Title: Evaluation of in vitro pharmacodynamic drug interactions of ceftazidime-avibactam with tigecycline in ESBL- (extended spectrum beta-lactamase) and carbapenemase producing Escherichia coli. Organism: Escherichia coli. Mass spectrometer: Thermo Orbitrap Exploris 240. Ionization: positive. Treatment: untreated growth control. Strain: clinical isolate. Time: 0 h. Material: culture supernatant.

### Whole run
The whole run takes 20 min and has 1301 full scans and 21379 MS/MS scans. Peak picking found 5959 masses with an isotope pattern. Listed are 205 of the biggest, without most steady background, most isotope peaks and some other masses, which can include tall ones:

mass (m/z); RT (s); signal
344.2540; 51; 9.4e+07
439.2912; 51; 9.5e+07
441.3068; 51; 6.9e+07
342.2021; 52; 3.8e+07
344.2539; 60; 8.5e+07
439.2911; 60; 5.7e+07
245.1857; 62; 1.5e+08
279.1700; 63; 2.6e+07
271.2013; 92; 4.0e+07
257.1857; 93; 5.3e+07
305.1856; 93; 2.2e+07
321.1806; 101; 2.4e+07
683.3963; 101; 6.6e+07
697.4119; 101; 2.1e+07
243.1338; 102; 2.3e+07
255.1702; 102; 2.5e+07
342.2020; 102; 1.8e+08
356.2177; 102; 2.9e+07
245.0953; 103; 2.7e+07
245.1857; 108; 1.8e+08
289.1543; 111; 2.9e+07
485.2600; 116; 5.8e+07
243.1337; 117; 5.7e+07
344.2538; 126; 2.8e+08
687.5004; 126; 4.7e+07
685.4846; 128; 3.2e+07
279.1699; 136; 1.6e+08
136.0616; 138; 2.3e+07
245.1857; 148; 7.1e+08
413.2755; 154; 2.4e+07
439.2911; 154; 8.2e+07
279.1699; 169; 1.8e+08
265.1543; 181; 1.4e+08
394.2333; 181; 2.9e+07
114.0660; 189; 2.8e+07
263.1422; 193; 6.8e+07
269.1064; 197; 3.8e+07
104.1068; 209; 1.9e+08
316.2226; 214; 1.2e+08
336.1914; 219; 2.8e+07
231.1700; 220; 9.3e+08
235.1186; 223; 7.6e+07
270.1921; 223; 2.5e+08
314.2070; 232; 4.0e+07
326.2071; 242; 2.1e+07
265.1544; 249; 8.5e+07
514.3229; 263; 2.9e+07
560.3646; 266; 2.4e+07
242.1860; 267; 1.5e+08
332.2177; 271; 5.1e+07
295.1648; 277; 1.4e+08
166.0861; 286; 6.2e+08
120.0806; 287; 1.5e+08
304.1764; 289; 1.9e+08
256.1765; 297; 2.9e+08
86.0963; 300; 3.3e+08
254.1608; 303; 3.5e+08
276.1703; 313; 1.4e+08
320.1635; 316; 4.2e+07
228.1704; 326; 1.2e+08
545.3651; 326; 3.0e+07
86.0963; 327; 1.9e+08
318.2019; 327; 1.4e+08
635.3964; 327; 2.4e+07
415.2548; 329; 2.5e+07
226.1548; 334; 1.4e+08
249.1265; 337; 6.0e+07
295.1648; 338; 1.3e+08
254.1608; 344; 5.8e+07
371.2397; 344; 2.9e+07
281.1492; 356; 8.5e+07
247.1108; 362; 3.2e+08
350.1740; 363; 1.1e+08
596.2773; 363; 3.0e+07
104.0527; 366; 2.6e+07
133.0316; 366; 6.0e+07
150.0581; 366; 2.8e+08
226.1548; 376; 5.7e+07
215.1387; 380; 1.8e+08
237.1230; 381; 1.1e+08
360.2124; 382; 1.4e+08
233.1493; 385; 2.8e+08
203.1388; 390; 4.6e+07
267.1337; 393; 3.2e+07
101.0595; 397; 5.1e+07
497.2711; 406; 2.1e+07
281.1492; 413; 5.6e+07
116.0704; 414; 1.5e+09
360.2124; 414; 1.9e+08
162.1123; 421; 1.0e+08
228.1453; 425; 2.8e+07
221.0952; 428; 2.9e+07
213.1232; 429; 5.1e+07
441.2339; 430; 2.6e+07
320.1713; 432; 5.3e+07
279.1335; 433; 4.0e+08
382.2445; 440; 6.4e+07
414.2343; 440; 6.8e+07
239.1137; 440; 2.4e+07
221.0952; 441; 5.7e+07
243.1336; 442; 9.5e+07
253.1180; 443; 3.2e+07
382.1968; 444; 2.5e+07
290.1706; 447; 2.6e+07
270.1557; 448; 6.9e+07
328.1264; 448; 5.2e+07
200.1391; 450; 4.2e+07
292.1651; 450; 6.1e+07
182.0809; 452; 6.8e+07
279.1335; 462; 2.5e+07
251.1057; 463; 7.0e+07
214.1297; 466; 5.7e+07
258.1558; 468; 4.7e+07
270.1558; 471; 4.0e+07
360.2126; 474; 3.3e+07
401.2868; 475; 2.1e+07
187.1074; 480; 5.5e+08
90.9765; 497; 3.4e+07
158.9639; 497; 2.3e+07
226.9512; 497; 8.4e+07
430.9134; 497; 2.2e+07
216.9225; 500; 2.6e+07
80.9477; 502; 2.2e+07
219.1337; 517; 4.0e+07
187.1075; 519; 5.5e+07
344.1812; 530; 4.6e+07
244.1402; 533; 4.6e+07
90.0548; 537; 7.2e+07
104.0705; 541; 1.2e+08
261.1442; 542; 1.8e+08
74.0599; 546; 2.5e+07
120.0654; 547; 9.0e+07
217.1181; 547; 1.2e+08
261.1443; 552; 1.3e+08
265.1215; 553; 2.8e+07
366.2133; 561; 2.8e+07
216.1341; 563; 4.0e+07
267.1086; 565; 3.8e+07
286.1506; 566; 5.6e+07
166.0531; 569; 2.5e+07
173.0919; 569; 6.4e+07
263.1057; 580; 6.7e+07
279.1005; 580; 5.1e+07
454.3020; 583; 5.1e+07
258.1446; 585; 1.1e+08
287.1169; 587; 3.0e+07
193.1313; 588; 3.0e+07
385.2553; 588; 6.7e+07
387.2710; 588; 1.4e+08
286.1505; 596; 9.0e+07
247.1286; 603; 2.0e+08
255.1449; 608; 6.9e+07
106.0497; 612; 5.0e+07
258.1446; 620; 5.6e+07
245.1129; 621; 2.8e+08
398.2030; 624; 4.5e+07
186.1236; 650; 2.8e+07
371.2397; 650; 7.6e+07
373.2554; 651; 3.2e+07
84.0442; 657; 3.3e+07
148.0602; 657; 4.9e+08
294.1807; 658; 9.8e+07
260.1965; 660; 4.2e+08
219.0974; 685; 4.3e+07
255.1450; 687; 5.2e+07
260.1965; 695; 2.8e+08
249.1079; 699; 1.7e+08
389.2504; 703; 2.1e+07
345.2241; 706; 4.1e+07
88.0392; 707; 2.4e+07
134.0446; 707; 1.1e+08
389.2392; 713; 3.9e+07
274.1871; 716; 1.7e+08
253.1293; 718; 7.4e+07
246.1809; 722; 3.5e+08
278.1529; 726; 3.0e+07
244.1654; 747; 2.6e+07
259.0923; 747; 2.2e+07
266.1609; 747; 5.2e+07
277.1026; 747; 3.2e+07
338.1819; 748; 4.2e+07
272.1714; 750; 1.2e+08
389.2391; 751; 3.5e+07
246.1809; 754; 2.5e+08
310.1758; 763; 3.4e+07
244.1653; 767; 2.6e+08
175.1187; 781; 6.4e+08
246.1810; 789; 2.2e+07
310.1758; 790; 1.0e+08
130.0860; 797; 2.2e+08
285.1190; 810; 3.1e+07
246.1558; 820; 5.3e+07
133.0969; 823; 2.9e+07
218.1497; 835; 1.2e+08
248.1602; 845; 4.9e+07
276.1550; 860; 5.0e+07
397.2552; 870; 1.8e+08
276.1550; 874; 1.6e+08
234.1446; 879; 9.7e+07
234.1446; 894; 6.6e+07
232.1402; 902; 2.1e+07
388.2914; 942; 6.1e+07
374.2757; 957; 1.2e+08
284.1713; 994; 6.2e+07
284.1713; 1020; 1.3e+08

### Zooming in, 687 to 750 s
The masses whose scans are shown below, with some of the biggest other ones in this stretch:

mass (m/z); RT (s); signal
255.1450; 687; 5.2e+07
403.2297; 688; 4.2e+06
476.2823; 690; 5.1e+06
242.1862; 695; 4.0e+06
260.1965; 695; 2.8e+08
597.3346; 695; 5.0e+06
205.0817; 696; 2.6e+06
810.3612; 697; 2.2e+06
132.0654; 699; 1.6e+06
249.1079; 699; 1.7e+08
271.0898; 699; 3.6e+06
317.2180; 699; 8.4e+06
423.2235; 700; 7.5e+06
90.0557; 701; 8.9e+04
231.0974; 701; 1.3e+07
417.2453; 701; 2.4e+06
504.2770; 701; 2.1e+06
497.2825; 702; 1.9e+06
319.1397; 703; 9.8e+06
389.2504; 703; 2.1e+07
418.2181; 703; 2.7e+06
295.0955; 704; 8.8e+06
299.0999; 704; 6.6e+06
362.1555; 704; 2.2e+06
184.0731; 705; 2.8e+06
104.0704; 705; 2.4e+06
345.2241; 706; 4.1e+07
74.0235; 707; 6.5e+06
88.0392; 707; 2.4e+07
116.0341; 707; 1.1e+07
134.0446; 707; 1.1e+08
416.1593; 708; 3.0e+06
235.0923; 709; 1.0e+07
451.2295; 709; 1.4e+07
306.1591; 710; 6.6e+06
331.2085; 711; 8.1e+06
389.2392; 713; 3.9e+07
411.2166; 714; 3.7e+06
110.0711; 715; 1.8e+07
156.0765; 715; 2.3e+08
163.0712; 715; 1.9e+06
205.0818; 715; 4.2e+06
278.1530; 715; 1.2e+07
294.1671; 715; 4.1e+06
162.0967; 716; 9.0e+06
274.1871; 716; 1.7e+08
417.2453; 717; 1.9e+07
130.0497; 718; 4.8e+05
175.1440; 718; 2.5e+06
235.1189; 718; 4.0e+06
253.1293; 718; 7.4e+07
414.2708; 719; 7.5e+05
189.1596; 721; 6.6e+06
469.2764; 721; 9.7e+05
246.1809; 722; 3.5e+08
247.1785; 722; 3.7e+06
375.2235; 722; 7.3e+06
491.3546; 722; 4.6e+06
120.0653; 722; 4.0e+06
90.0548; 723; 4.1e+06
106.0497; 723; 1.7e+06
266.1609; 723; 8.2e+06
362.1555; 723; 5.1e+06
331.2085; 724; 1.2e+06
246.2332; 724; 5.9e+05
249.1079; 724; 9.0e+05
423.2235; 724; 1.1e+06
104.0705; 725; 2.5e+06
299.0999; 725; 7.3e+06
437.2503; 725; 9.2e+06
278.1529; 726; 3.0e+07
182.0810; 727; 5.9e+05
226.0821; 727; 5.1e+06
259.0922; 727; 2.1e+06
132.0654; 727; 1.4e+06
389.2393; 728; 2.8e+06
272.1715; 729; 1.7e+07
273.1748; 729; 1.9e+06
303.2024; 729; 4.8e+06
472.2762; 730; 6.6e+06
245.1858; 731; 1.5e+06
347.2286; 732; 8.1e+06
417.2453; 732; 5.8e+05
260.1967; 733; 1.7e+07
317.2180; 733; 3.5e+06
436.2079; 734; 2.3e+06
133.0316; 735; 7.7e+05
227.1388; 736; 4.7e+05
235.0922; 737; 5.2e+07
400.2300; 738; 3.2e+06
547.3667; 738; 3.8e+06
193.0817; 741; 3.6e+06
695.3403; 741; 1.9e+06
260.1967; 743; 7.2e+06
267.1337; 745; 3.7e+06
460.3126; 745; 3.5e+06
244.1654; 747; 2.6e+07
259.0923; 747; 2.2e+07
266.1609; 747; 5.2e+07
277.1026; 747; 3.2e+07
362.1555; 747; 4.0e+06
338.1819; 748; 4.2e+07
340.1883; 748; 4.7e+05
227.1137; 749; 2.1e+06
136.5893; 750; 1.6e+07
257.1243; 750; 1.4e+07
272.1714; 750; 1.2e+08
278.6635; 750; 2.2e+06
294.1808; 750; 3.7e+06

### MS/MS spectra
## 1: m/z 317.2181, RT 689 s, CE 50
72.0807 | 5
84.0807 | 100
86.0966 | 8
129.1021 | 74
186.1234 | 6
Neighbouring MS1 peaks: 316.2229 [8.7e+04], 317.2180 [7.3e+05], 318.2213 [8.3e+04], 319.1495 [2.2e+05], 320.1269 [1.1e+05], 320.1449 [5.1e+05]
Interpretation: C14H29N4O4+; most likely C14H28N4O4 as [M+H]+. No structure assigned. Class: Polypeptides.
Peak assignments: 186.1234 C8H16N3O2+ | 129.1021 C6H13N2O+ | 86.0966 C5H12N+ | 84.0807 C5H10N+ | 72.0807 C4H10N+

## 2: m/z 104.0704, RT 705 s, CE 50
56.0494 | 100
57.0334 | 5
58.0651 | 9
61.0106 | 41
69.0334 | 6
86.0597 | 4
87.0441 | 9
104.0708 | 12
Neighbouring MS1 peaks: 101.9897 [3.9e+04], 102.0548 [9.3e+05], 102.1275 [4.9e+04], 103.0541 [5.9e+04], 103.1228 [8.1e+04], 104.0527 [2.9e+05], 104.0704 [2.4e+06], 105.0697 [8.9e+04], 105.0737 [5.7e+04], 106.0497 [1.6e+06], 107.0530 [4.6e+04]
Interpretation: C4H10NO2+; most likely C4H9NO2 as [M+H]+. No structure assigned.
Peak assignments: 104.0708 precursor | 87.0441 C4H7O2+ | 86.0597 C4H8NO+ | 69.0334 C4H5O+ | 58.0651 C3H8N+ | 57.0334 C3H5O+ | 56.0494 C3H6N+
Candidates for C4H9NO2 [M+H]+, with the chance of each: (3-aminooxetan-3-yl)methanol, NC1(CO)COC1: 11% | other: 89%

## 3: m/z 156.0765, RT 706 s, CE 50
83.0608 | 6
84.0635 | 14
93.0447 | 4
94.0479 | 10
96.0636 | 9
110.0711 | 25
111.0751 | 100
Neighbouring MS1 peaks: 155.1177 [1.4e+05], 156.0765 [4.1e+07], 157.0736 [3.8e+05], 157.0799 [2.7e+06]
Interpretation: Ion formula C6H10N3O2+; adduct and structure open. Some main peaks are unassigned, so the spectrum may be mixed.

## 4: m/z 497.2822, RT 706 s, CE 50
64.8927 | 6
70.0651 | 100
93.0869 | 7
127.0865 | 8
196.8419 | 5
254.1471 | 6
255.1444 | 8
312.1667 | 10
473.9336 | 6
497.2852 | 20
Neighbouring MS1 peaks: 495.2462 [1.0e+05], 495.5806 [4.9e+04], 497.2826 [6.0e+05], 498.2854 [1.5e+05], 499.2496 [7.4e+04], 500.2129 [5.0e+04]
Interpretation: Ion formula probably C21H37N8O6+.
Peak assignments: 497.2852 precursor | 312.1667 C13H22N5O4+ | 255.1444 C11H19N4O3+ | 127.0865 C6H11N2O+ | 70.0651 C4H8N+
Candidates for C21H36N8O6 [M+H]+, with the chance of each: Enterostatin, CC(N)C(=O)N1CCCC1C(=O)NCC(=O)N1CCCC1C(=O)NC(CCCNC(=N)N)C(=O)O: 20% | other: 80%

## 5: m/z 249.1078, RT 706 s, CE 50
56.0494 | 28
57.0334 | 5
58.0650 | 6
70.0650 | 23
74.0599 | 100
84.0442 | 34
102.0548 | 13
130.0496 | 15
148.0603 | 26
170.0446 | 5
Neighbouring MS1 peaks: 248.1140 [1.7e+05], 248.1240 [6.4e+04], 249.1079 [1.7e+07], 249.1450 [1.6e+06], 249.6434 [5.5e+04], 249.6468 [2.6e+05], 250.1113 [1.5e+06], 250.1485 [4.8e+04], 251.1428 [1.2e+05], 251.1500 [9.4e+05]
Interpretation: [M+H]+ of C9H16N2O6; probably Thr-Glu, CC(O)C(N)C(=O)NC(CCC(=O)O)C(=O)O or a near isomer. Class: Carboxylic acids and derivatives.
Peak assignments: 170.0446 C7H8NO4+ | 148.0603 C5H10NO4+ | 130.0496 C5H8NO3+ | 102.0548 C4H8NO2+ | 84.0442 C4H6NO+ | 74.0599 C3H8NO+ | 70.0650 C4H8N+ | 58.0650 C3H8N+ | 57.0334 C3H5O+ | 56.0494 C3H6N+

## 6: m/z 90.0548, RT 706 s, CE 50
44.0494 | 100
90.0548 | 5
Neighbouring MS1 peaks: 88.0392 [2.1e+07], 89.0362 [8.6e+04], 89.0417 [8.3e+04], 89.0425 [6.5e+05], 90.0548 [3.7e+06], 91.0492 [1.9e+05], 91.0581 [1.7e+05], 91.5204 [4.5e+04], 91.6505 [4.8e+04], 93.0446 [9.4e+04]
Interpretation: [M+H]+ of C3H7NO2; best candidate, uncertain: Alanine, CC(N)C(=O)O.
Peak assignments: 90.0548 precursor | 44.0494 C2H6N+
Candidates for C3H7NO2 [M+H]+, with the chance of each: Alanine, CC(N)C(=O)O: 51% | Sarcosine, CNCC(=O)O: 13% | other: 36%

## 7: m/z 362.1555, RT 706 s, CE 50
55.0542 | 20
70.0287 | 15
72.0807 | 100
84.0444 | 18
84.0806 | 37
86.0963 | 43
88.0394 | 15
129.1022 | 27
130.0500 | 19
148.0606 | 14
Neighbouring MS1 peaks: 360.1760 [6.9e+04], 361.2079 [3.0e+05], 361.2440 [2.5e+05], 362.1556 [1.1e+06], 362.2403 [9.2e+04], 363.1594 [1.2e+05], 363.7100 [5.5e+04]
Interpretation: C14H24N3O8+; most likely C14H23N3O8 as [M+H]+. No structure assigned.
Peak assignments: 148.0606 C5H10NO4+ | 130.0500 C5H8NO3+ | 129.1022 C6H13N2O+ | 88.0394 C3H6NO2+ | 86.0963 C5H12N+ | 84.0806 C5H10N+ | 84.0444 C4H6NO+ | 72.0807 C4H10N+ | 70.0287 C3H4NO+ | 55.0542 C4H7+
Candidates for C14H23N3O8 [M+H]+, with the chance of each: Ile-Asp-Asp, CCC(C)C(N)C(=O)NC(CC(=O)O)C(=O)NC(CC(=O)O)C(=O)O: 7% | Leu-Asp-Asp, CC(C)CC(N)C(=O)NC(CC(=O)O)C(=O)NC(CC(=O)O)C(=O)O: 5% | other: 88%

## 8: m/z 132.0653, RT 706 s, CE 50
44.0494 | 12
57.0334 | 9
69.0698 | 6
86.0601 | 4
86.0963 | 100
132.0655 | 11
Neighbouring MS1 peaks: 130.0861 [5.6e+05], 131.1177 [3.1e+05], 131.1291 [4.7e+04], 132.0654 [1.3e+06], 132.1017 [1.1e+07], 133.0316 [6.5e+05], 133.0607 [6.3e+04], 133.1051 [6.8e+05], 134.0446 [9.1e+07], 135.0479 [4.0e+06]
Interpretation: Ion formula C5H10NO3+; adduct and structure open. Some main peaks are unassigned, so the spectrum may be mixed. The spectrum may be mixed.

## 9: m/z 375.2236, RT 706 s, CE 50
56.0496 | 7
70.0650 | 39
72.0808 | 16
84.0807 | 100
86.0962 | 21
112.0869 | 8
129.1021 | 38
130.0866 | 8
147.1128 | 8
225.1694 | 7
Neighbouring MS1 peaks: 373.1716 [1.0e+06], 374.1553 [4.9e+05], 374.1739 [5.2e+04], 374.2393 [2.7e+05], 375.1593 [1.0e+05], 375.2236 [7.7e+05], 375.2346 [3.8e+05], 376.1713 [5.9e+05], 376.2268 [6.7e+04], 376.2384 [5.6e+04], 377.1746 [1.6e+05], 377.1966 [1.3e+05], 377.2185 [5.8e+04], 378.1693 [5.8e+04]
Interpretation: C16H31N4O6+; most likely C16H30N4O6 as [M+H]+. No structure assigned.
Peak assignments: 147.1128 C6H15N2O2+ | 130.0866 C6H12NO2+ | 129.1021 C6H13N2O+ | 112.0869 C5H10N3+ | 86.0962 C5H12N+ | 84.0807 C5H10N+ | 72.0808 C4H10N+ | 70.0650 C4H8N+ | 56.0496 C3H6N+
Candidates for C16H30N4O6 [M+H]+, with the chance of each: isoleucylaspartyllysine, CCC(C)C(N)C(=O)NC(CC(=O)O)C(=O)NC(CCCCN)C(=O)O: 24% | leucylaspartyllysine, CC(C)CC(N)C(=O)NC(CC(=O)O)C(=O)NC(CCCCN)C(=O)O: 7% | other: 69%

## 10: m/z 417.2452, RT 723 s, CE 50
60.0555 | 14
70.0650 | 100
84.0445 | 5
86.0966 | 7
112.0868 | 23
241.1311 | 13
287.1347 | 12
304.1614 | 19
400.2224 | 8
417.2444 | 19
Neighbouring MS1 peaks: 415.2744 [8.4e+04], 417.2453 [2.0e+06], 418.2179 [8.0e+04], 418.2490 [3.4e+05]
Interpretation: [M+H]+ of C17H32N6O6; a weak lead is Arg-Glu-Ile, CCC(C)C(NC(=O)C(CCC(=O)O)NC(=O)C(N)CCCN=C(N)N)C(=O)O or something close to it. Class: Polypeptides.
Peak assignments: 417.2444 precursor | 304.1614 C11H22N5O5+ | 287.1347 C11H19N4O5+ | 241.1311 C12H19NO4+• | 112.0868 C5H10N3+ | 86.0966 C5H12N+ | 84.0445 C4H6NO+ | 70.0650 C4H8N+
Candidates for C17H32N6O6 [M+H]+, with the chance of each: Arg-Glu-Ile, CCC(C)C(NC(=O)C(CCC(=O)O)NC(=O)C(N)CCCN=C(N)N)C(=O)O: 18% | Arg-Glu-Leu, CC(C)CC(NC(=O)C(CCC(=O)O)NC(=O)C(N)CCCN=C(N)N)C(=O)O: 11% | other: 71%

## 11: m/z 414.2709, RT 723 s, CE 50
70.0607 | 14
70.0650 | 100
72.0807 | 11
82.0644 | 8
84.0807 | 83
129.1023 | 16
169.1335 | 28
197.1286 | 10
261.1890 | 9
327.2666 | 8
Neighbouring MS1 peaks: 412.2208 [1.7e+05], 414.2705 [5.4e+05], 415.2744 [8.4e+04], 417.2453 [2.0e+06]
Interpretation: Ion formula probably C19H36N5O5+.
Peak assignments: 197.1286 C10H17N2O2+ | 169.1335 C9H17N2O+ | 129.1023 C6H13N2O+ | 84.0807 C5H10N+ | 82.0644 C5H8N+ | 72.0807 C4H10N+ | 70.0650 C4H8N+

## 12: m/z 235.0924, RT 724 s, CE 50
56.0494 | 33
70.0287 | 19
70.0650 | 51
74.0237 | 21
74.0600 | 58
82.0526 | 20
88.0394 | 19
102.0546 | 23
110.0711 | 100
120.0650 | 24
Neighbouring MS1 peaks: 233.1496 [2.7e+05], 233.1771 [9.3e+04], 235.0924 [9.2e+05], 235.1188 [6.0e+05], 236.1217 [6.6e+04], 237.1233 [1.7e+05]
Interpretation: C8H15N2O6+; most likely C8H14N2O6 as [M+H]+. No structure assigned.
Peak assignments: 120.0650 C4H10NO3+ | 102.0546 C4H8NO2+ | 88.0394 C3H6NO2+ | 74.0600 C3H8NO+ | 74.0237 C2H4NO2+ | 70.0650 C4H8N+ | 70.0287 C3H4NO+ | 56.0494 C3H6N+
Candidates for C8H14N2O6 [M+H]+, with the chance of each: beta-aspartyl-threonine, CC(O)C(NC(=O)CC(N)C(=O)O)C(=O)O: 35% | aspartylthreonine, CC(O)C(NC(=O)C(N)CC(=O)O)C(=O)O: 6% | other: 59%

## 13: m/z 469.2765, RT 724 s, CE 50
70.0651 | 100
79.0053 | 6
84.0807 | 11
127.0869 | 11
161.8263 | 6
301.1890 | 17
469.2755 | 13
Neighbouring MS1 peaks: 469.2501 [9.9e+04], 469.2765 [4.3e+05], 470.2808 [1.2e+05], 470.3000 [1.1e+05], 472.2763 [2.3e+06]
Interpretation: C21H37N6O6+; most likely C21H36N6O6 as [M+H]+. No structure assigned. Class: Polypeptides. This scan alone may not settle the call.
Peak assignments: 469.2755 precursor | 127.0869 C6H11N2O+ | 84.0807 C5H10N+ | 70.0651 C4H8N+
Candidates for C21H36N6O6 [M+H]+, with the chance of each: CC(NC(=O)C1CCCN1)C(=O)NCC(=O)N1CCCC1C(=O)NC(CCCCN)C(=O)O (in silico): 20% | other: 80%

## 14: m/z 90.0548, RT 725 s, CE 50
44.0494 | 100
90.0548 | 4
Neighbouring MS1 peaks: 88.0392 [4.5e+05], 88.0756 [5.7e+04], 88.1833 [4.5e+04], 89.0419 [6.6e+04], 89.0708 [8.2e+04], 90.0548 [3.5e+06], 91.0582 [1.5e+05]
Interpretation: [M+H]+ of C3H7NO2; best candidate, uncertain: Alanine, CC(N)C(=O)O. Class: Carboxylic acids and derivatives.
Peak assignments: 90.0548 precursor | 44.0494 C2H6N+
Candidates for C3H7NO2 [M+H]+, with the chance of each: Alanine, CC(N)C(=O)O: 51% | Sarcosine, CNCC(=O)O: 13% | other: 36%

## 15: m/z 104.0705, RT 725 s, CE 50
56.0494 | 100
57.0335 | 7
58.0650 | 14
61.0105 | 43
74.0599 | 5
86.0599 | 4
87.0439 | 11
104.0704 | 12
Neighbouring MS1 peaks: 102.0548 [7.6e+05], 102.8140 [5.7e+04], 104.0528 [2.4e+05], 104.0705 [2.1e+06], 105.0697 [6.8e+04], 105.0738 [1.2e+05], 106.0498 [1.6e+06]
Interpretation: C4H10NO2+; most likely C4H9NO2 as [M+H]+. No structure assigned.
Peak assignments: 104.0704 precursor | 87.0439 C4H7O2+ | 86.0599 C4H8NO+ | 74.0599 C3H8NO+ | 58.0650 C3H8N+ | 57.0335 C3H5O+ | 56.0494 C3H6N+
Candidates for C4H9NO2 [M+H]+, with the chance of each: (3-aminooxetan-3-yl)methanol, NC1(CO)COC1: 11% | other: 89%

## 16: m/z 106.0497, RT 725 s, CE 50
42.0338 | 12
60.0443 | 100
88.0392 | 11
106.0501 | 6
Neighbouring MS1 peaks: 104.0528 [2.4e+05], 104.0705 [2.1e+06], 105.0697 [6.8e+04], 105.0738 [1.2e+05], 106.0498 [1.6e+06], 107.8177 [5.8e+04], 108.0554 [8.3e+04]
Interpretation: [M+H]+ of C3H7NO3, probably SERINE, NC(CO)C(=O)O. Class: Carboxylic acids and derivatives.
Peak assignments: 106.0501 precursor | 88.0392 C3H6NO2+ | 60.0443 C2H6NO+ | 42.0338 C2H4N+
Candidates for C3H7NO3 [M+H]+, with the chance of each: SERINE, NC(CO)C(=O)O: 72% | other: 28%

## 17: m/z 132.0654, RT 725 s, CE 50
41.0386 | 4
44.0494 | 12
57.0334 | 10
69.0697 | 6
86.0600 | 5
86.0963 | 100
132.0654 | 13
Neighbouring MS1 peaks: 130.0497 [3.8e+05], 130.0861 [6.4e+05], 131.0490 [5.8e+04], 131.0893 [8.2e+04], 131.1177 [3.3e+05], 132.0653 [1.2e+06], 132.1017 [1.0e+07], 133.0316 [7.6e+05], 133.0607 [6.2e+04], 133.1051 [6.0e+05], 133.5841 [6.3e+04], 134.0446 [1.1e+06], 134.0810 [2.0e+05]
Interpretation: Ion formula C5H10NO3+; adduct and structure open. Some main peaks are unassigned, so the spectrum may be mixed. The spectrum may be mixed.

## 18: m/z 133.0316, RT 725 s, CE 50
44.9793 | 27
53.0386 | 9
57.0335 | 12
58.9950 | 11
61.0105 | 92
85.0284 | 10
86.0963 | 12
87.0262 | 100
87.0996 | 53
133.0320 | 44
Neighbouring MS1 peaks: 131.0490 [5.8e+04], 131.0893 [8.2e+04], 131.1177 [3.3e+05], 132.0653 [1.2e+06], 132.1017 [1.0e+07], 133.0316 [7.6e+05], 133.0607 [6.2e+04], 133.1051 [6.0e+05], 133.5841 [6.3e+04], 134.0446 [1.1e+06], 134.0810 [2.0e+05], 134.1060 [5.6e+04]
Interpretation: Neutral losses: CH2O2 to 87.0262. Fragments with one fitting formula: 85.0284 C4H5O2+, 57.0335 C3H5O+, 53.0386 C4H5+.

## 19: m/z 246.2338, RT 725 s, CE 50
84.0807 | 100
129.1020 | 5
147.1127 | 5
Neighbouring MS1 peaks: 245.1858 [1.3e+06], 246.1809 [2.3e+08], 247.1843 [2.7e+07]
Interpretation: No confident match or formula. The spectrum may be mixed.

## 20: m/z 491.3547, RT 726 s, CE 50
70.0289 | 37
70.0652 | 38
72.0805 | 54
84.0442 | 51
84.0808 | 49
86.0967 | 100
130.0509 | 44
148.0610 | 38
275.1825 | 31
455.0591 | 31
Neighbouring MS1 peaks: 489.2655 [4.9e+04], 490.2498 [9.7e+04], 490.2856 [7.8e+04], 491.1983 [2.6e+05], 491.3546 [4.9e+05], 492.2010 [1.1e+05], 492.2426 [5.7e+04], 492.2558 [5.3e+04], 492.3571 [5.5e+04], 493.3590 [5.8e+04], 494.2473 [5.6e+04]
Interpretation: C22H47N6O6+; most likely C11H23N3O3 as [2M+H]+. No structure assigned. Class: Carboxylic acids and derivatives. Another ion of the same compound would help confirm this.
Peak assignments: 275.1825 C10H23N6O3+ | 86.0967 C5H12N+ | 84.0808 C5H10N+ | 84.0442 C4H6NO+ | 72.0805 C4H10N+ | 70.0652 C4H8N+ | 70.0289 C3H4NO+

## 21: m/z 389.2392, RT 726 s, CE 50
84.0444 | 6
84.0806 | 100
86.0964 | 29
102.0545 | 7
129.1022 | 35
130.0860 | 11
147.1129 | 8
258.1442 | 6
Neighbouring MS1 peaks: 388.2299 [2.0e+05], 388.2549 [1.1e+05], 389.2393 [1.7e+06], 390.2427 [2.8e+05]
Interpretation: [M+H]+ of C17H32N4O6; a weak lead is Lys-Ile-Glu, CCC(C)C(NC(=O)C(N)CCCCN)C(=O)NC(CCC(=O)O)C(=O)O or something close to it.
Peak assignments: 258.1442 C11H20N3O4+ | 147.1129 C6H15N2O2+ | 130.0860 C6H12NO2+ | 129.1022 C6H13N2O+ | 102.0545 C4H8NO2+ | 86.0964 C5H12N+ | 84.0806 C5H10N+ | 84.0444 C4H6NO+
Candidates for C17H32N4O6 [M+H]+, with the chance of each: Lys-Ile-Glu, CCC(C)C(NC(=O)C(N)CCCCN)C(=O)NC(CCC(=O)O)C(=O)O: 30% | Lys-Leu-Glu, CC(C)CC(NC(=O)C(N)CCCCN)C(=O)NC(CCC(=O)O)C(=O)O: 11% | other: 59%

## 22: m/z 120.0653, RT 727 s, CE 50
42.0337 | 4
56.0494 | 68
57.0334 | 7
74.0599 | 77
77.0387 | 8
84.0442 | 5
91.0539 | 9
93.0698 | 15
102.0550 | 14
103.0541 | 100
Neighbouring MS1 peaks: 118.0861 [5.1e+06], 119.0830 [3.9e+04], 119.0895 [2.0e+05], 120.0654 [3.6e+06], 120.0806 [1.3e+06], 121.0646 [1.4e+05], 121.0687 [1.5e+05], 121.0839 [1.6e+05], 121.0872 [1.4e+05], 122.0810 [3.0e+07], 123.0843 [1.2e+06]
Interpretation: Ion formula C4H10NO3+; adduct and structure open. May be an in-source fragment.
Peak assignments: 102.0550 C4H8NO2+ | 84.0442 C4H6NO+ | 74.0599 C3H8NO+ | 57.0334 C3H5O+ | 56.0494 C3H6N+ | 42.0337 C2H4N+

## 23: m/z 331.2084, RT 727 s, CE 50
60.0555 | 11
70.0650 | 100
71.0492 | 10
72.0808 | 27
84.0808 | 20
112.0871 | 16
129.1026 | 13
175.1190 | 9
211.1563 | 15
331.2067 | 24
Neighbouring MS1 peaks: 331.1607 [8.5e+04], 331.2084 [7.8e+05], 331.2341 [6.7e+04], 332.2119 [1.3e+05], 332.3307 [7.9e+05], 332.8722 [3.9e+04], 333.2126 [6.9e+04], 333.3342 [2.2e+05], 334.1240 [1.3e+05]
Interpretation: [M+H]+ of C13H26N6O4; a weak lead is Arg-Val-Gly, CC(C)C(NC(=O)C(N)CCCN=C(N)N)C(=O)NCC(=O)O or something close to it.
Peak assignments: 331.2067 precursor | 175.1190 C6H15N4O2+ | 129.1026 C6H13N2O+ | 112.0871 C5H10N3+ | 84.0808 C5H10N+ | 72.0808 C4H10N+ | 71.0492 C4H7O+ | 70.0650 C4H8N+
Candidates for C13H26N6O4 [M+H]+, with the chance of each: Arg-Val-Gly, CC(C)C(NC(=O)C(N)CCCN=C(N)N)C(=O)NCC(=O)O: 40% | other: 60%

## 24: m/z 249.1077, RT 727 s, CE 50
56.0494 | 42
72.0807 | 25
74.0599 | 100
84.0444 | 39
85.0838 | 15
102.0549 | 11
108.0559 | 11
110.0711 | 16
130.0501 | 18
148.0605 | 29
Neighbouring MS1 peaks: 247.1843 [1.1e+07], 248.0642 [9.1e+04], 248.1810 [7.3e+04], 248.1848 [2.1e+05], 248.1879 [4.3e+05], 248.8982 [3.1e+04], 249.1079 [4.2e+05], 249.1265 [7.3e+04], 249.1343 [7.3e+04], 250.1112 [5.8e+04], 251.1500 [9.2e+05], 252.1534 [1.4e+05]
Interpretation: [M+H]+ of C9H16N2O6; a weak lead is Thr-Glu, CC(O)C(N)C(=O)NC(CCC(=O)O)C(=O)O or something close to it.
Peak assignments: 148.0605 C5H10NO4+ | 130.0501 C5H8NO3+ | 108.0559 C7H8O+• | 102.0549 C4H8NO2+ | 84.0444 C4H6NO+ | 74.0599 C3H8NO+ | 72.0807 C4H10N+ | 56.0494 C3H6N+

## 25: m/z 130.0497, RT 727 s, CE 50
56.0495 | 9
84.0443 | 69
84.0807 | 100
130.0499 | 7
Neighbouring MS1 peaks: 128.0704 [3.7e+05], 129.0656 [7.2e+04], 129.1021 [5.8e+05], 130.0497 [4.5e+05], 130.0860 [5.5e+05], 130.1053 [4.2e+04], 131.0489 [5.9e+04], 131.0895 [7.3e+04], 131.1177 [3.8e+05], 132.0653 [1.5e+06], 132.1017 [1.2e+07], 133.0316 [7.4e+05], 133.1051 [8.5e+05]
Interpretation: Ion formula C5H8NO3+; adduct and structure open. Some main peaks are unassigned, so the spectrum may be mixed. The spectrum may be mixed.

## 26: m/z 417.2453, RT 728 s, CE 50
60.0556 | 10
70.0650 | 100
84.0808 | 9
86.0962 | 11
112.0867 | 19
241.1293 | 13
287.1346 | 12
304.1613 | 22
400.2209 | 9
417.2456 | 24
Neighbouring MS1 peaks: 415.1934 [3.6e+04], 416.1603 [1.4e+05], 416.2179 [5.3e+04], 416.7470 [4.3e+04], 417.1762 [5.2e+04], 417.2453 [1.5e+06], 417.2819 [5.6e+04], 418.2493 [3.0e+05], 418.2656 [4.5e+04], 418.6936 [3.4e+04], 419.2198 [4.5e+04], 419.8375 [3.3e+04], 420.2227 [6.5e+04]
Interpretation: [M+H]+ of C17H32N6O6; a weak lead is Arg-Glu-Ile, CCC(C)C(NC(=O)C(CCC(=O)O)NC(=O)C(N)CCCN=C(N)N)C(=O)O or something close to it. Class: Polypeptides.
Peak assignments: 417.2456 precursor | 304.1613 C11H22N5O5+ | 287.1346 C11H19N4O5+ | 241.1293 C10H17N4O3+ | 112.0867 C5H10N3+ | 86.0962 C5H12N+ | 84.0808 C5H10N+ | 70.0650 C4H8N+
Candidates for C17H32N6O6 [M+H]+, with the chance of each: Arg-Glu-Ile, CCC(C)C(NC(=O)C(CCC(=O)O)NC(=O)C(N)CCCN=C(N)N)C(=O)O: 18% | Arg-Glu-Leu, CC(C)CC(NC(=O)C(CCC(=O)O)NC(=O)C(N)CCCN=C(N)N)C(=O)O: 11% | other: 71%

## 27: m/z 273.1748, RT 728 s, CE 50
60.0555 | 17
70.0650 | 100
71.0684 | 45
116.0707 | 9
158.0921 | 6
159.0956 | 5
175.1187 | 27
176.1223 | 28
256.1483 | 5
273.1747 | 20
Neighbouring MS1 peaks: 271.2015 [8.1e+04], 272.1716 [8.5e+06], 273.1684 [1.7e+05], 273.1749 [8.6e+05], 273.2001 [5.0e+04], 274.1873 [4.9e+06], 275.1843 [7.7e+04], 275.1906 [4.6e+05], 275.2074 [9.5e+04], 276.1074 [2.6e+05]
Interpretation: C11H22N5O3+; most likely C11H21N5O3 as [M+H]+. No structure assigned. The selected precursor is its M+1 isotope peak.

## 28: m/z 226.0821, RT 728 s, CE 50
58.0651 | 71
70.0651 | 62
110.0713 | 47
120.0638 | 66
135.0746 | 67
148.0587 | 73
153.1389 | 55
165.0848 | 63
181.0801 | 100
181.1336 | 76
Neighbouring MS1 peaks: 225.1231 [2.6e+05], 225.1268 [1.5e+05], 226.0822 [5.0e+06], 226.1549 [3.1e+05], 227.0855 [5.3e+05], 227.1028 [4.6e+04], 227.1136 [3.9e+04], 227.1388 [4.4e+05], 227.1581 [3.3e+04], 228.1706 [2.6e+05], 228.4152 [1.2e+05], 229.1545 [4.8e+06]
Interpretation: Ion formula C9H12N3O4+; adduct and structure open. This scan alone may not settle the call. Some main peaks are unassigned, so the spectrum may be mixed.

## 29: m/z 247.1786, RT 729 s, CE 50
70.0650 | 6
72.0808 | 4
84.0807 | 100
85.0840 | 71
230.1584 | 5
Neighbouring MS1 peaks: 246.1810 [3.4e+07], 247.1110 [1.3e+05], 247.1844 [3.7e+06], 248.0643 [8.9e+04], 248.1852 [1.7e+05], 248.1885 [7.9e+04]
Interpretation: Fragments with one fitting formula: 84.0807 C5H10N+, 70.0650 C4H8N+. Commonly read as 84.0807 (lysine or pipecolate immonium), though other structures fit. The spectrum may be mixed.

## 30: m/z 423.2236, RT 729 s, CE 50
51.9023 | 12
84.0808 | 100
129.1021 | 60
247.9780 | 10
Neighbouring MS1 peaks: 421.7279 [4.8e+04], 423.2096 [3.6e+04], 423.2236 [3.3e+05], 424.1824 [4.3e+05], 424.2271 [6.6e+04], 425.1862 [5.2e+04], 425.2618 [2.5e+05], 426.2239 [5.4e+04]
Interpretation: Ion formula probably C20H31N4O6+.
Peak assignments: 129.1021 C6H13N2O+ | 84.0808 C5H10N+
Candidates for C20H30N4O6 [M+H]+, with the chance of each: Glu-Lys-Phe, NCCCCC(NC(=O)C(N)CCC(=O)O)C(=O)NC(Cc1ccccc1)C(=O)O: 16% | other: 84%

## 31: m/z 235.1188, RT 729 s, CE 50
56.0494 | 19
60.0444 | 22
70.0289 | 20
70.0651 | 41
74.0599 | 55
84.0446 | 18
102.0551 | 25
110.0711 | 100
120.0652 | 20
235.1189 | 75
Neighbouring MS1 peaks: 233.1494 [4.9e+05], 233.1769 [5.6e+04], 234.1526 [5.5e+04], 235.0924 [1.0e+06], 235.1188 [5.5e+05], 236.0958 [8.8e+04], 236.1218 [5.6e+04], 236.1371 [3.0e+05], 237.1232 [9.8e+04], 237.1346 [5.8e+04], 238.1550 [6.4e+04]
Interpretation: [M+H]+ of C11H14N4O2; best candidate, uncertain: Cyclo(his-pro), O=C1C(Cc2cnc[nH]2)N=C(O)C2CCCN12. Class: Carboxylic acids and derivatives. This scan alone may not settle the call. The spectrum may be mixed.
Peak assignments: 235.1189 precursor | 110.0711 C5H8N3+ | 102.0551 C4H8NO2+ | 84.0446 C4H6NO+ | 74.0599 C3H8NO+ | 70.0651 C4H8N+ | 70.0289 C3H4NO+ | 60.0444 C2H6NO+ | 56.0494 C3H6N+
Candidates for C11H14N4O2 [M+H]+, with the chance of each: Cyclo(his-pro), O=C1C(Cc2cnc[nH]2)N=C(O)C2CCCN12: 65% | CC1CC2NC(=O)C(Cc3cnc[nH]3)N2C1=O (in silico): 3% | other: 32%

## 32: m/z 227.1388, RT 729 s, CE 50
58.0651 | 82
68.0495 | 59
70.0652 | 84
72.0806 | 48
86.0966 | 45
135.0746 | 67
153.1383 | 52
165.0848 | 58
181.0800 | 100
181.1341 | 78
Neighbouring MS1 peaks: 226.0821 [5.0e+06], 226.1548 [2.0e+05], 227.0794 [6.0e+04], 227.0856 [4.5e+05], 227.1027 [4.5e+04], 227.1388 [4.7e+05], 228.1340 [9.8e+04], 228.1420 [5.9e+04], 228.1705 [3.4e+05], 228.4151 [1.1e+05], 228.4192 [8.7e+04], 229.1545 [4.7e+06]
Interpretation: C11H19N2O3+; most likely C11H18N2O3 as [M+H]+. No structure assigned. Class: Carboxylic acids and derivatives. This scan alone may not settle the call. The spectrum may be mixed.
Peak assignments: 181.1341 C10H17N2O+ | 153.1383 C9H17N2+ | 86.0966 C5H12N+ | 72.0806 C4H10N+ | 70.0652 C4H8N+ | 68.0495 C4H6N+ | 58.0651 C3H8N+
Candidates for C11H18N2O3 [M+H]+, with the chance of each: cyclo(L-Leu-L-4-Hyp), CC(C)CC1NC(=O)C2CC(O)CN2C1=O: 10% | CC(C)CC1NC(=O)C2C(O)CCN2C1=O: 9% | CCC(C)C1NC(=O)C2C(O)CCN2C1=O: 7% | CCC(C)C1NC(=O)C2CCC(O)N2C1=O: 4% | Staphyloamide A, CCC(C)C1NC(=O)C2(O)CCCN2C1=O: 4% | other: 66%

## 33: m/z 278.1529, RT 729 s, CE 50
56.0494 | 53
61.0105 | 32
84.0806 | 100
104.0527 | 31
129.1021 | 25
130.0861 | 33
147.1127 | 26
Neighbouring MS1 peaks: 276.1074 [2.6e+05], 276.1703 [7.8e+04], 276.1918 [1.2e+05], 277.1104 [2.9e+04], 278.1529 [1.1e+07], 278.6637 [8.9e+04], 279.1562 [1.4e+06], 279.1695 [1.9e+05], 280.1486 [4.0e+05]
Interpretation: [M+H]+ of C11H23N3O3S; a weak lead is methionyllysine, CSCCC(N)C(=O)NC(CCCCN)C(=O)O or something close to it.
Peak assignments: 147.1127 C6H15N2O2+ | 130.0861 C6H12NO2+ | 129.1021 C6H13N2O+ | 104.0527 C4H10NS+ | 84.0806 C5H10N+ | 61.0105 C2H5S+ | 56.0494 C3H6N+

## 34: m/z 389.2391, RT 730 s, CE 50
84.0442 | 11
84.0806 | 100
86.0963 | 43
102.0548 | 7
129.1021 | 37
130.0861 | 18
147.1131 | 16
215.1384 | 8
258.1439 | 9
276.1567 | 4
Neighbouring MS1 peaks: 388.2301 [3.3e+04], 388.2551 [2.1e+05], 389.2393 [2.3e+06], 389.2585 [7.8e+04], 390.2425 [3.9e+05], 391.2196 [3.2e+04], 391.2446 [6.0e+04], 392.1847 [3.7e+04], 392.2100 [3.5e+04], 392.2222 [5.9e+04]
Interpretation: [M+H]+ of C17H32N4O6; a weak lead is Lys-Ile-Glu, CCC(C)C(NC(=O)C(N)CCCCN)C(=O)NC(CCC(=O)O)C(=O)O or something close to it. Class: Polypeptides.
Peak assignments: 258.1439 C11H20N3O4+ | 215.1384 C10H19N2O3+ | 147.1131 C6H15N2O2+ | 130.0861 C6H12NO2+ | 129.1021 C6H13N2O+ | 102.0548 C4H8NO2+ | 86.0963 C5H12N+ | 84.0806 C5H10N+ | 84.0442 C4H6NO+
Candidates for C17H32N4O6 [M+H]+, with the chance of each: Lys-Ile-Glu, CCC(C)C(NC(=O)C(N)CCCCN)C(=O)NC(CCC(=O)O)C(=O)O: 30% | Lys-Leu-Glu, CC(C)CC(NC(=O)C(N)CCCCN)C(=O)NC(CCC(=O)O)C(=O)O: 11% | other: 59%

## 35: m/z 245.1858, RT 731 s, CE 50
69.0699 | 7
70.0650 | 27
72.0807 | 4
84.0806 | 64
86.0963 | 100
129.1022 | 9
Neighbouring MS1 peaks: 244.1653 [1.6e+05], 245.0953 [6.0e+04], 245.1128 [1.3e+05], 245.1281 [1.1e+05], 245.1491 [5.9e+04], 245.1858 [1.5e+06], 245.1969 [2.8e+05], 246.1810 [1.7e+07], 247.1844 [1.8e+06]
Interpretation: [M+H]+ of C12H24N2O3; a weak lead is H-Leu-Ile-OH, CCC(C)C(NC(=O)C(N)CC(C)C)C(=O)O or something close to it. Class: Carboxylic acids and derivatives.
Peak assignments: 129.1022 C6H13N2O+ | 86.0963 C5H12N+ | 84.0806 C5H10N+ | 72.0807 C4H10N+ | 70.0650 C4H8N+ | 69.0699 C5H9+

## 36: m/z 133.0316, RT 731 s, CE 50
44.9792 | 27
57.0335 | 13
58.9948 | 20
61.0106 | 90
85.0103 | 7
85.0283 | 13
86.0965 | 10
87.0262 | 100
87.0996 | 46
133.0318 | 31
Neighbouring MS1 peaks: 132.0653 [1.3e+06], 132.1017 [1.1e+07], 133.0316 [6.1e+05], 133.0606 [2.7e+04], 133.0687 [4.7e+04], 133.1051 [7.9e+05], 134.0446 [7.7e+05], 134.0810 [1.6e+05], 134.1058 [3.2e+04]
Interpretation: Neutral losses: CH2O2 to 87.0262. Fragments with one fitting formula: 85.0283 C4H5O2+, 57.0335 C3H5O+. The spectrum may be mixed.

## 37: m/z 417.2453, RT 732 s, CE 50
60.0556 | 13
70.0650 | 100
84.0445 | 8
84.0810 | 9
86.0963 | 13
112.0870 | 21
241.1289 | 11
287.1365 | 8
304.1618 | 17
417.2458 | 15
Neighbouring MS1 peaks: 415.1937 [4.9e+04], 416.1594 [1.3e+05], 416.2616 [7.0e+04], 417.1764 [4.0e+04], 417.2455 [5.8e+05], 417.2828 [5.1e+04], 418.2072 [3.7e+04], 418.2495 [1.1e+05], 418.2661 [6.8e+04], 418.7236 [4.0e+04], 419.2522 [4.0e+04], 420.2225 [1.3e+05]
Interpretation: [M+H]+ of C17H32N6O6; a weak lead is Arg-Glu-Ile, CCC(C)C(NC(=O)C(CCC(=O)O)NC(=O)C(N)CCCN=C(N)N)C(=O)O or something close to it. Class: Polypeptides.
Peak assignments: 417.2458 precursor | 304.1618 C11H22N5O5+ | 241.1289 C10H17N4O3+ | 112.0870 C5H10N3+ | 86.0963 C5H12N+ | 84.0810 C5H10N+ | 84.0445 C4H6NO+ | 70.0650 C4H8N+
Candidates for C17H32N6O6 [M+H]+, with the chance of each: Arg-Glu-Ile, CCC(C)C(NC(=O)C(CCC(=O)O)NC(=O)C(N)CCCN=C(N)N)C(=O)O: 18% | Arg-Glu-Leu, CC(C)CC(NC(=O)C(CCC(=O)O)NC(=O)C(N)CCCN=C(N)N)C(=O)O: 11% | other: 71%

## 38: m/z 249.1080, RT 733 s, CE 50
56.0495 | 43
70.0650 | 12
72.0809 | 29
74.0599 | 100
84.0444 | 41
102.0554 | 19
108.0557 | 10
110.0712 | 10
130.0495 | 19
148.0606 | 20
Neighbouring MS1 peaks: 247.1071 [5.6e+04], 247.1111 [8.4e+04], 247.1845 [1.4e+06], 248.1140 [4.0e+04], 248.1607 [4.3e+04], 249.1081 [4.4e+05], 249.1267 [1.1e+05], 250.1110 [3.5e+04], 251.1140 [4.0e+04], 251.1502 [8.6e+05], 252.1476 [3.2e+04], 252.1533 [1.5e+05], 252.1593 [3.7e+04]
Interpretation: [M+H]+ of C9H16N2O6; probably Thr-Glu, CC(O)C(N)C(=O)NC(CCC(=O)O)C(=O)O or a near isomer. Class: Carboxylic acids and derivatives.
Peak assignments: 148.0606 C5H10NO4+ | 130.0495 C5H8NO3+ | 102.0554 C4H8NO2+ | 84.0444 C4H6NO+ | 74.0599 C3H8NO+ | 72.0809 C4H10N+ | 70.0650 C4H8N+ | 56.0495 C3H6N+

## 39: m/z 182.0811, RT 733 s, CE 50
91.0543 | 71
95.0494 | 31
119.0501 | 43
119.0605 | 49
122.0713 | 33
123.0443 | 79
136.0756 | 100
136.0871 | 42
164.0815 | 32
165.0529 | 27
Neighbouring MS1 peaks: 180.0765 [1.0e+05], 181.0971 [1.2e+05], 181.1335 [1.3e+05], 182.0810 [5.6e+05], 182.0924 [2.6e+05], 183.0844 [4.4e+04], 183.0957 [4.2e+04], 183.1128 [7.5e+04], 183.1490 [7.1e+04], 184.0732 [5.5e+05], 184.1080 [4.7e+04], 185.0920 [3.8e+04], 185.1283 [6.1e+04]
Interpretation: Ion formula C9H12NO3+; adduct and structure open. This scan alone may not settle the call.
Peak assignments: 136.0756 C8H10NO+ | 123.0443 C7H7O2+ | 95.0494 C6H7O+ | 91.0543 C7H7+
Candidates for C9H11NO3 [M+H]+, with the chance of each: Tyrosine, NC(Cc1ccc(O)cc1)C(=O)O: 31% | 3-Hydroxyphenylalanine, NC(Cc1cccc(O)c1)C(=O)O: 4% | o-Tyrosine, NC(Cc1ccccc1O)C(=O)O: 3% | other: 62%

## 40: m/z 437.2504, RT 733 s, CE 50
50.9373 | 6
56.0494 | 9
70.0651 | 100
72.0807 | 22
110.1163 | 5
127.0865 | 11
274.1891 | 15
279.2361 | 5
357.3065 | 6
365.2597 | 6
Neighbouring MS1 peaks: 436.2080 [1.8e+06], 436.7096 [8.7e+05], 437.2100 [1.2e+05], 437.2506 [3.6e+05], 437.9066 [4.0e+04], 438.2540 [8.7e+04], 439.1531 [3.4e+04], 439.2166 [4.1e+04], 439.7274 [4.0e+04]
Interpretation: C20H33N6O5+; most likely C20H32N6O5 as [M+H]+. No structure assigned.
Peak assignments: 127.0865 C6H11N2O+ | 72.0807 C4H10N+ | 70.0651 C4H8N+ | 56.0494 C3H6N+
Candidates for C20H32N6O5 [M+H]+, with the chance of each: Arg-Val-Tyr, CC(C)C(NC(=O)C(N)CCCN=C(N)N)C(=O)NC(Cc1ccc(O)cc1)C(=O)O: 5% | Val-Arg-Tyr, CC(C)C(N)C(=O)NC(CCCN=C(N)N)C(=O)NC(Cc1ccc(O)cc1)C(=O)O: 5% | other: 90%

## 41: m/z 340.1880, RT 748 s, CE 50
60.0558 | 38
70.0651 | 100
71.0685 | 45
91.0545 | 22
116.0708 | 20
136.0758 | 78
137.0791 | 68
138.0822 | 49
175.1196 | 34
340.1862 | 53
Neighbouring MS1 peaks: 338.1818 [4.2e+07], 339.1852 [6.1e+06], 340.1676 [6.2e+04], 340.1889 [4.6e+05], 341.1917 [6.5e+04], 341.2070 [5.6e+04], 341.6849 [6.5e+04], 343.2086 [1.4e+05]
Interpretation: Fragments with one fitting formula: 136.0758 C8H10NO+, 116.0708 C5H10NO2+, 91.0545 C7H7+, 70.0651 C4H8N+. Commonly read as 136.0758 (tyrosine immonium), 91.0545 (benzyl or tropylium), 70.0651 (proline immonium), though other structures fit.

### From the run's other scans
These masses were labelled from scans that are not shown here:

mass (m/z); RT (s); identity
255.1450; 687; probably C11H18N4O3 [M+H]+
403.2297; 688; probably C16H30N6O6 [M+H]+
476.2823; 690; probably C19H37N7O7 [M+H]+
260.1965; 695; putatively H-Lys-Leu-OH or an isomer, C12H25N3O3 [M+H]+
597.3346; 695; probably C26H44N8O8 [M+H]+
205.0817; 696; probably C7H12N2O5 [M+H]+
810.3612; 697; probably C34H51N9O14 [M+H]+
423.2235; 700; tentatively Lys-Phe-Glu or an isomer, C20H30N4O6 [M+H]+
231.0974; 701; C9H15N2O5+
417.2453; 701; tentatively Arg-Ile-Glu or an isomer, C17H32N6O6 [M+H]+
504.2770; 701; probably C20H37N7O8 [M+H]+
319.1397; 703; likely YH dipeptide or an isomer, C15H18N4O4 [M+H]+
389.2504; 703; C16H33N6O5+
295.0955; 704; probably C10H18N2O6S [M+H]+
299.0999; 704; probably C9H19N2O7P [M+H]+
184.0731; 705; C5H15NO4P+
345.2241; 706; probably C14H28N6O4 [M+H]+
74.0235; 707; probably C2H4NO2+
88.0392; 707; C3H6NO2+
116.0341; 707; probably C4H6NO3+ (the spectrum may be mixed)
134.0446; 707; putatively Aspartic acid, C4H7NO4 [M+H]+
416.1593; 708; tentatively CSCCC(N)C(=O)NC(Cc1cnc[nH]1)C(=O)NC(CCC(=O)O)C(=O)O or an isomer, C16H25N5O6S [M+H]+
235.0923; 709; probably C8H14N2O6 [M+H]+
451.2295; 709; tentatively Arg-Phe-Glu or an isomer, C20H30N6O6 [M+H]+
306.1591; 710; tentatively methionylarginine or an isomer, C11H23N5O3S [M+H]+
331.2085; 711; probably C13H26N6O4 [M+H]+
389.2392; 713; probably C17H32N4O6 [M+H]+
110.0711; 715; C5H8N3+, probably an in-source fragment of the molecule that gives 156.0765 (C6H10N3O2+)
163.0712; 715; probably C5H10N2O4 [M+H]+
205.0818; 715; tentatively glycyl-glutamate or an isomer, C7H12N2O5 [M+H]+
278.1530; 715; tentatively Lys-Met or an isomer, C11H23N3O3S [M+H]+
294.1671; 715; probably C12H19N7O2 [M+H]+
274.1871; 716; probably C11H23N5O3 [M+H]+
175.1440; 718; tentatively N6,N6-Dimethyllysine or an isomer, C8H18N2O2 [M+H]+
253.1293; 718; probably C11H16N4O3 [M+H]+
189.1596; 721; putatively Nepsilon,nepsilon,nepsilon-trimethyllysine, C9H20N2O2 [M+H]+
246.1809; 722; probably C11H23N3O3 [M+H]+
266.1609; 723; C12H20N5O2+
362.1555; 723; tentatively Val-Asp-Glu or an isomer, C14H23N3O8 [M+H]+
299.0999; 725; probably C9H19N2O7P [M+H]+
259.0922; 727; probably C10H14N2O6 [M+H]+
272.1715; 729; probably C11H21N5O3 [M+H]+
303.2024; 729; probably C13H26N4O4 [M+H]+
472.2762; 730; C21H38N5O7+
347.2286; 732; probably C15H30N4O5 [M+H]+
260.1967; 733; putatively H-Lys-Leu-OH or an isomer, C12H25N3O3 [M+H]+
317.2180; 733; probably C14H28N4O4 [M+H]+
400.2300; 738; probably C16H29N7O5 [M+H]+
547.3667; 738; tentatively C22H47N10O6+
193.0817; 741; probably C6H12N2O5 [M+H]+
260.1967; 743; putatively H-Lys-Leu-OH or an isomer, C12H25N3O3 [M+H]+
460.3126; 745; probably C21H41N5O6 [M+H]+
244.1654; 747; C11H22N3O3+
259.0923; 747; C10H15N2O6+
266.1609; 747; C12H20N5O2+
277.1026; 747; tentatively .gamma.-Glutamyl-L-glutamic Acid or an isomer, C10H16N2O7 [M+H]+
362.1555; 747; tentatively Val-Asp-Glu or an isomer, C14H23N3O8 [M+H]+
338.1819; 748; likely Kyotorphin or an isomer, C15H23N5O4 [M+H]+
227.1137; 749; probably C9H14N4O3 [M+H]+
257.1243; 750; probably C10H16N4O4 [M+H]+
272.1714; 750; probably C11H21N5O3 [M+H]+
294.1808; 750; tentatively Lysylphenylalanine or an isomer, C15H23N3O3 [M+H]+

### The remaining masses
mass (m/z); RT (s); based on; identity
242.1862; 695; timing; probably [M+H-H2O]+ of the molecule that gives 260.1965 (putatively H-Lys-Leu-OH or an isomer)
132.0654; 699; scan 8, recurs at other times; probably C5H10NO3+ (the spectrum may be mixed) (perhaps background, or a peak's tail)
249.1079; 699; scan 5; likely Thr-Glu or an isomer, C9H16N2O6 [M+H]+
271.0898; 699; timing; probably [M+Na]+ of the molecule that gives 249.1079 (likely Thr-Glu or an isomer)
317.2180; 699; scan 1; probably C14H28N4O4 [M+H]+
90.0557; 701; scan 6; tentatively Alanine, C3H7NO2 [M+H]+
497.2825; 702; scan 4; tentatively C21H37N8O6+
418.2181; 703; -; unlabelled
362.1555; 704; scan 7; probably C14H23N3O8 [M+H]+
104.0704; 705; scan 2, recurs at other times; probably C4H9NO2 [M+H]+ (perhaps background, or a peak's tail)
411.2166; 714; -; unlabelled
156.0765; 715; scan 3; probably C6H10N3O2+ (the spectrum may be mixed)
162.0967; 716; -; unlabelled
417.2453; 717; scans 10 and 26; tentatively Arg-Glu-Ile or an isomer, C17H32N6O6 [M+H]+
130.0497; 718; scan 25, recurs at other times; probably C5H8NO3+ (the spectrum may be mixed) (perhaps background, or a peak's tail)
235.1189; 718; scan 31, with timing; tentatively Cyclo(his-pro), C11H14N4O2 [M+H]+ (the spectrum may be mixed), though it may just be [M+H-H2O]+ of the molecule that gives 253.1293 (C11H16N4O3)
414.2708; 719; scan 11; tentatively C19H36N5O5+
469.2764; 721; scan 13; probably C21H36N6O6 [M+H]+
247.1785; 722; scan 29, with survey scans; probably an isotope peak of 246.1809
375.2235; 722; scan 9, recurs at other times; probably C16H30N4O6 [M+H]+ (perhaps background, or a peak's tail)
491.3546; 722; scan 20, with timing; probably [2M+H]+ of the molecule that gives 246.1809 (C11H23N3O3)
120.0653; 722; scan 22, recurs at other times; C4H10NO3+ (perhaps background, or a peak's tail)
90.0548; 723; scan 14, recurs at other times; tentatively Alanine, C3H7NO2 [M+H]+ (perhaps background, or a peak's tail)
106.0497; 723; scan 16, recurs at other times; likely SERINE, C3H7NO3 [M+H]+ (perhaps background, or a peak's tail)
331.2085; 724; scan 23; tentatively Arg-Val-Gly or an isomer, C13H26N6O4 [M+H]+
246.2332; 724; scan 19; unlabelled
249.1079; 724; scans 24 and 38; likely Thr-Glu or an isomer, C9H16N2O6 [M+H]+
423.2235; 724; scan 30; tentatively C20H31N4O6+
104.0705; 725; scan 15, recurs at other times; probably C4H9NO2 [M+H]+ (perhaps background, or a peak's tail)
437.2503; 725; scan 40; probably C20H32N6O5 [M+H]+
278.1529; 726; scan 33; tentatively methionyllysine or an isomer, C11H23N3O3S [M+H]+
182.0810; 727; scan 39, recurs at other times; probably C9H12NO3+ (perhaps background, or a peak's tail)
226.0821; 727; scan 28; probably C9H12N3O4+ (the spectrum may be mixed)
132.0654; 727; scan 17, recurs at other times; probably C5H10NO3+ (the spectrum may be mixed) (perhaps background, or a peak's tail)
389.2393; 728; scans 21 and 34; tentatively Lys-Ile-Glu or an isomer, C17H32N4O6 [M+H]+
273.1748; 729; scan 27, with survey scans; probably an isotope peak of 272.1715
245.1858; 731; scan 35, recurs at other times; tentatively H-Leu-Ile-OH or an isomer, C12H24N2O3 [M+H]+ (perhaps background, or a peak's tail)
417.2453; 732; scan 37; tentatively Arg-Glu-Ile or an isomer, C17H32N6O6 [M+H]+
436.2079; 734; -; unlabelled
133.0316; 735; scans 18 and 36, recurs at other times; unlabelled (perhaps background, or a peak's tail)
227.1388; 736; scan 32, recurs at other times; probably C11H18N2O3 [M+H]+ (the spectrum may be mixed) (perhaps background, or a peak's tail)
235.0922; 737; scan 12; probably C8H14N2O6 [M+H]+
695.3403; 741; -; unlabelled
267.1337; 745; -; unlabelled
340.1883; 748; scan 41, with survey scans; probably an isotope peak of 338.1819
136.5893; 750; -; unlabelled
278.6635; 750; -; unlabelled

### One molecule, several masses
- At 695 s, 2 masses probably come from one molecule, putatively H-Lys-Leu-OH or an isomer (C12H25N3O3): 260.1965 [M+H]+ and 242.1862 [M+H-H2O]+.
- At 699 s, 2 masses probably come from one molecule, likely Thr-Glu or an isomer (C9H16N2O6): 249.1079 [M+H]+ and 271.0898 [M+Na]+.
- At 722 s, 2 masses probably come from one molecule, C11H23N3O3: 246.1809 [M+H]+ and 491.3546 [2M+H]+.